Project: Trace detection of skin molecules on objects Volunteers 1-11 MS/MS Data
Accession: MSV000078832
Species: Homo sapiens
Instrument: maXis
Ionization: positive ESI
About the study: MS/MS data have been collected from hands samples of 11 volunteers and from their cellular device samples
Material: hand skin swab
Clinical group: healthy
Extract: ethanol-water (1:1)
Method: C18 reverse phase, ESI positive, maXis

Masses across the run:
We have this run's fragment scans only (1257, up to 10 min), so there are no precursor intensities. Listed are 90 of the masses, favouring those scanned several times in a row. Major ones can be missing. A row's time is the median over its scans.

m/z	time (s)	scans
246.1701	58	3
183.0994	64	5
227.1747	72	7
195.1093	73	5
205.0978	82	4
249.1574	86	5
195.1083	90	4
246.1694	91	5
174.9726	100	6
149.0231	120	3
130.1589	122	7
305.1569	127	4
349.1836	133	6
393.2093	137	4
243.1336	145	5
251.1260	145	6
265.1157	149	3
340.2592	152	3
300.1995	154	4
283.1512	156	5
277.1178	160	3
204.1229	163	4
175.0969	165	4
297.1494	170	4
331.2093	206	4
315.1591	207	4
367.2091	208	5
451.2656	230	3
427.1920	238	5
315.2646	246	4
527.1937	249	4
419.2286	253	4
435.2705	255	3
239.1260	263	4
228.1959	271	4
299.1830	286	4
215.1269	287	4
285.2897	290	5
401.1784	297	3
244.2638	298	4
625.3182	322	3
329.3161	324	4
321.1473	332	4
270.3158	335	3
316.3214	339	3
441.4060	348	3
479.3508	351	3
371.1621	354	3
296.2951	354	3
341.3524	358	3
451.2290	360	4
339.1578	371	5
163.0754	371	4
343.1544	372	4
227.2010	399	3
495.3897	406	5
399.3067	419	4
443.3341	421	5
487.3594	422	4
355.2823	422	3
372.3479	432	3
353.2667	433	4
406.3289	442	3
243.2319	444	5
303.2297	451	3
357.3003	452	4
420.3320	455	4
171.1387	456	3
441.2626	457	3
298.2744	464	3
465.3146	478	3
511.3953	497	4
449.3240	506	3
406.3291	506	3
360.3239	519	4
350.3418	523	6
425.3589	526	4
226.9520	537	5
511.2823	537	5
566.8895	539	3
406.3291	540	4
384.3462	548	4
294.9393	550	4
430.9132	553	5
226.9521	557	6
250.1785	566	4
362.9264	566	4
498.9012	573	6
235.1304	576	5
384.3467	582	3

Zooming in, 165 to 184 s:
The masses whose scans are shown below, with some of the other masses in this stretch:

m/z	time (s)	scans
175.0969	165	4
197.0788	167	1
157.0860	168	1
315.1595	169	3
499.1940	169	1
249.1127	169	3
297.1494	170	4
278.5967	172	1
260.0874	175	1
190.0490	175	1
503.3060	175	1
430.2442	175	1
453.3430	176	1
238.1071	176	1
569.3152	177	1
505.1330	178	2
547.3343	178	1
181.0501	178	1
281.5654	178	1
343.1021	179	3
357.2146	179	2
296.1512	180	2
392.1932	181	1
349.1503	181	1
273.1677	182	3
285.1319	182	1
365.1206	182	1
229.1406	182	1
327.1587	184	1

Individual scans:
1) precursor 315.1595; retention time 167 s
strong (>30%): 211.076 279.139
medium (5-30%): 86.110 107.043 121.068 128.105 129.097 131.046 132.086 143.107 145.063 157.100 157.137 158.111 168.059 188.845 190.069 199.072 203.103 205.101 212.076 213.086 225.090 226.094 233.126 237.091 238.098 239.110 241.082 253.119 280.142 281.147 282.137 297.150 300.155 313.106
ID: Best ion formula, uncertain: C19H23O4+. This scan alone may not settle the call.
Possible structures for C19H22O4 [M+H]+ (probability):
Oc1ccc2cc1-c1cc(ccc1O)CCC(O)CC(O)CC2: 11%
other: 89%
Assigned peaks:
143.107: C8H15O2+
157.100: C12H13+
205.101: C16H13+
211.076: C14H11O2+
225.090: C15H13O2+ (loss of C4H10O2)
237.091: C16H13O2+
279.139: C19H19O2+ (loss of 2 H2O)
297.150: C19H21O3+ (loss of H2O)

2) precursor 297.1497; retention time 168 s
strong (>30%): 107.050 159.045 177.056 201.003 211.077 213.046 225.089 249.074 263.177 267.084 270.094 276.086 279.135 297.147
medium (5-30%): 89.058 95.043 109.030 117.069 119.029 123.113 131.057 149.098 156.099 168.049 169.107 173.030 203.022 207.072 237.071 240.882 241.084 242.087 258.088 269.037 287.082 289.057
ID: Best ion formula, uncertain: C19H21O3+. Another ion of the same compound would help confirm this. Some main peaks are unassigned, so the spectrum may be mixed.

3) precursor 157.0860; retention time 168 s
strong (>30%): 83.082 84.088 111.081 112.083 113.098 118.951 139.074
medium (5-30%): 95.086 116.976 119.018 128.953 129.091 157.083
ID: Best ion formula, uncertain: C8H13O3+. Another ion of the same compound would help confirm this.

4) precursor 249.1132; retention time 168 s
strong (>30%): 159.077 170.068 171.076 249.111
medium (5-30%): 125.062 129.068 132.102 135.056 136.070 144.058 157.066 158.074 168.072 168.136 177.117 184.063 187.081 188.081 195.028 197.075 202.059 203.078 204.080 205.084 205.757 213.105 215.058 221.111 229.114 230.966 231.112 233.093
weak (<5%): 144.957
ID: Best ion formula, uncertain: C14H17O4+. This scan alone may not settle the call. Some main peaks are unassigned, so the spectrum may be mixed.

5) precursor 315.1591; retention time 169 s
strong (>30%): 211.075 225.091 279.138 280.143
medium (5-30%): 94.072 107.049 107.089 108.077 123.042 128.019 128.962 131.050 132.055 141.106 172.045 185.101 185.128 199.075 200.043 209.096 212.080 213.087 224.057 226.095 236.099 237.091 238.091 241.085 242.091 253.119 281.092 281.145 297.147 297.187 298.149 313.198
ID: [M+H]+ of C19H22O4; a weak lead is Oc1ccc2cc1Oc1ccc(cc1)CCC(O)CC(O)CC2 or something close to it.
Possible structures for C19H22O4 [M+H]+ (probability):
Oc1ccc2cc1Oc1ccc(cc1)CCC(O)CC(O)CC2: 32%
Oc1ccc2cc1Oc1ccc(cc1)CCCCC(O)C(O)C2 (in silico): 4%
Oc1ccc2cc1Oc1ccc(cc1)C(O)CCCC(O)CC2: 4%
Oc1ccc2cc1Oc1ccc(cc1)C(O)CC(O)CCCC2: 3%
other: 57%
Assigned peaks:
107.049: C7H7O+
131.050: C9H7O+
199.075: C13H11O2+
209.096: C15H13O+
211.075: C14H11O2+
225.091: C15H13O2+ (loss of C4H10O2)
237.091: C16H13O2+
241.085: C15H13O3+ (loss of C4H10O)
279.138: C19H19O2+ (loss of 2 H2O)
297.147: C19H21O3+ (loss of H2O)

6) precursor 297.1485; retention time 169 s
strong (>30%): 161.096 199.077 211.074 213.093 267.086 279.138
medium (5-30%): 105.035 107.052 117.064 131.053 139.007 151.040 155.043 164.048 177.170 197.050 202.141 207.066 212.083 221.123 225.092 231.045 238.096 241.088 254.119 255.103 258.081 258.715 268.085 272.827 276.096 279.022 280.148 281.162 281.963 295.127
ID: Best ion formula, uncertain: C15H17N6O+. Some main peaks are unassigned, so the spectrum may be mixed.

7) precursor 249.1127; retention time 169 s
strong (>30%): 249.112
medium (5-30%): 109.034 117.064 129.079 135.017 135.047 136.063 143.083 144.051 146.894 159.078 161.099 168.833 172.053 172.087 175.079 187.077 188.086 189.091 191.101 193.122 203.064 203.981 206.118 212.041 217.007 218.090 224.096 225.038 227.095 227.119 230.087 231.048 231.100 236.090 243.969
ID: Best ion formula, uncertain: C14H17O4+. This scan alone may not settle the call. Some main peaks are unassigned, so the spectrum may be mixed.

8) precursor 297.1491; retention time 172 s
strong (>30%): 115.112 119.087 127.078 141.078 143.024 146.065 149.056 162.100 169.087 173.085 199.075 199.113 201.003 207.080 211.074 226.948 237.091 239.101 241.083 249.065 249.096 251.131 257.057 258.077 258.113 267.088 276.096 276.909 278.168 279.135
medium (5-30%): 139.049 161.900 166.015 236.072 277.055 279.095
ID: Best ion formula, uncertain: C19H21O3+. Another ion of the same compound would help confirm this. Some main peaks are unassigned, so the spectrum may be mixed.

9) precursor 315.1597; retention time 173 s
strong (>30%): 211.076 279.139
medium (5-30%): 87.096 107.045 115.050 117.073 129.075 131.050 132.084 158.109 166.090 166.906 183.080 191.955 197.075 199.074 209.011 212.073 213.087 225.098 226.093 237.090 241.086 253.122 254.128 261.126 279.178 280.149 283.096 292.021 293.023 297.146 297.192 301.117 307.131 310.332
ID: Best ion formula, uncertain: C19H23O4+. This scan alone may not settle the call.

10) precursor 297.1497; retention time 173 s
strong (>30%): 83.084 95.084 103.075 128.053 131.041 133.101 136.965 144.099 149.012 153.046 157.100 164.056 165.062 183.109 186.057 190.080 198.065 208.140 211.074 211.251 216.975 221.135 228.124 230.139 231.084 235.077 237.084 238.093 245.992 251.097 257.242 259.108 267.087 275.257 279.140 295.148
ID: Best ion formula, uncertain: C19H21O3+. Another ion of the same compound would help confirm this. Some main peaks are unassigned, so the spectrum may be mixed.

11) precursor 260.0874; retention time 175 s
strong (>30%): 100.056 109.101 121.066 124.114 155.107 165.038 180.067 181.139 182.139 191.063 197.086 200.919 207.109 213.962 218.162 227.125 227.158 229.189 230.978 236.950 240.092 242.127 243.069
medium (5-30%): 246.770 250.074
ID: Small ions: 109.101 C8H13+. No confident formula. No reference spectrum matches.

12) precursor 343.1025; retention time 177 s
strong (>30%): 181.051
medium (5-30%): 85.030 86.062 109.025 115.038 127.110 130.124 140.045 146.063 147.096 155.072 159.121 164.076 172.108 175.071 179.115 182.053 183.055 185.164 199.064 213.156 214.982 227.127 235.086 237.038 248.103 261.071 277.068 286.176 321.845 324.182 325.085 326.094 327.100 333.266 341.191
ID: Best ion formula, uncertain: C15H19O9+. This scan alone may not settle the call.

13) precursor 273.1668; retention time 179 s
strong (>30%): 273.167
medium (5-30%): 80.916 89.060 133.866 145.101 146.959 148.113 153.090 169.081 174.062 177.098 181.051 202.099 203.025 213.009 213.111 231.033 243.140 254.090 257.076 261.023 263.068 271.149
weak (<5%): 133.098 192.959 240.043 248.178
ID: Small ions: 145.101 C11H13+, 89.060 C4H9O2+. Often a marker: 89.060 (polyethylene glycol unit); isomers are possible. No confident formula. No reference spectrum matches.

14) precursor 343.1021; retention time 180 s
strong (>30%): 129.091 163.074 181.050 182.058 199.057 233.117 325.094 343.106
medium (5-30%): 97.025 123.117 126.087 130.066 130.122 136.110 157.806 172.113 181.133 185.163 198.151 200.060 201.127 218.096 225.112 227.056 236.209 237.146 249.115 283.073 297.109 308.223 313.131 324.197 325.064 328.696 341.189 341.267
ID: Small ions: 130.066 C9H8N+, 123.117 C9H15+. Often a marker: 130.066 (indole methylene); isomers are possible. No confident formula. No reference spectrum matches.

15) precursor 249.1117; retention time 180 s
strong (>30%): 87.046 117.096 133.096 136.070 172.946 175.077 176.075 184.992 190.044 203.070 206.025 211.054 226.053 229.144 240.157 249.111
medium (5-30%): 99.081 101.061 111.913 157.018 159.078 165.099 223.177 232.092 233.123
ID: Small ions: 133.096 C5H13N2O2+, 99.081 C6H11O+. No confident formula. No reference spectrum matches.

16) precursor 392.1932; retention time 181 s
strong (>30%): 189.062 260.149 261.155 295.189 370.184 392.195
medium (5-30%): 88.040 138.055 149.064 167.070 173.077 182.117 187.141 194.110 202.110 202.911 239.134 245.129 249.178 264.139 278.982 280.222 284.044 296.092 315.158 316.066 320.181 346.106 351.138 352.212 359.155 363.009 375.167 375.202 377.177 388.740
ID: Losses from the precursor: C5H8O4 to 260.149. Small ions: 88.040 C3H6NO2+. No confident formula. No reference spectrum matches.

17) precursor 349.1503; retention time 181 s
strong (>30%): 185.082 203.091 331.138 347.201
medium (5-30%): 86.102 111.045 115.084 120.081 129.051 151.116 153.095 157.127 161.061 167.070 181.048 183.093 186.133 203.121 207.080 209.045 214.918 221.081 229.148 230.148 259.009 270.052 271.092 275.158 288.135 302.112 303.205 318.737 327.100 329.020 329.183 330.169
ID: Losses from the precursor: H2O to 331.138. Small ions: 120.081 C8H10N+, 111.045 C6H7O2+. Often a marker: 120.081 (phenylalanine immonium); isomers are possible. No confident formula. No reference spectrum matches.

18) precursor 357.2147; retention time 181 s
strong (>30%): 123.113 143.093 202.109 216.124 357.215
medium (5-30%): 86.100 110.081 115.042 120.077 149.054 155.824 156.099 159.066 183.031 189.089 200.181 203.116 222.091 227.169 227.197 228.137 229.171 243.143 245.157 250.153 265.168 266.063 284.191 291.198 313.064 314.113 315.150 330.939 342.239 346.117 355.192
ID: No confident formula. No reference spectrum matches.

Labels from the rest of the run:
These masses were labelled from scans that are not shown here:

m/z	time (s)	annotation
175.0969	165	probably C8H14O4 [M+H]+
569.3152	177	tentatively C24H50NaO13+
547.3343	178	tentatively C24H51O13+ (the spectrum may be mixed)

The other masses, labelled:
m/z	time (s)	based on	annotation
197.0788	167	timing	probably [M+Na]+ of the molecule that gives 175.0969 (C8H14O4)
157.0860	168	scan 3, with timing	probably [M+H-H2O]+ of the molecule that gives 175.0969 (C8H14O4)
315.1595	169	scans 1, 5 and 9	tentatively Oc1ccc2cc1Oc1ccc(cc1)CCC(O)CC(O)CC2 or an isomer, C19H22O4 [M+H]+
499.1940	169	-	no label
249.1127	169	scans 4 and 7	tentatively C14H17O4+ (the spectrum may be mixed)
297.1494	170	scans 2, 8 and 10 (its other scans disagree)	tentatively C19H21O3+ (the spectrum may be mixed)
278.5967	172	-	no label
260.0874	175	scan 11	no label
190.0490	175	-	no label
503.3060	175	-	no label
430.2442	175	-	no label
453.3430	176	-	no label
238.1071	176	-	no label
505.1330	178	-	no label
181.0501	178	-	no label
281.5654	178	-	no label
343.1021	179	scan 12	tentatively C15H19O9+
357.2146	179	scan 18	no label
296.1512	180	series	likely an ethoxylated polymer, one of a series with steps of C2H4O
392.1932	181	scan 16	no label
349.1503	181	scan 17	no label
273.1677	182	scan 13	no label
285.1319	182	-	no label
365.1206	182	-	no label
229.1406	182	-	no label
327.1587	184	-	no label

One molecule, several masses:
- At 165 s, 3 masses probably come from one molecule, C8H14O4: 175.0969 [M+H]+, 197.0788 [M+Na]+ and 157.0860 [M+H-H2O]+.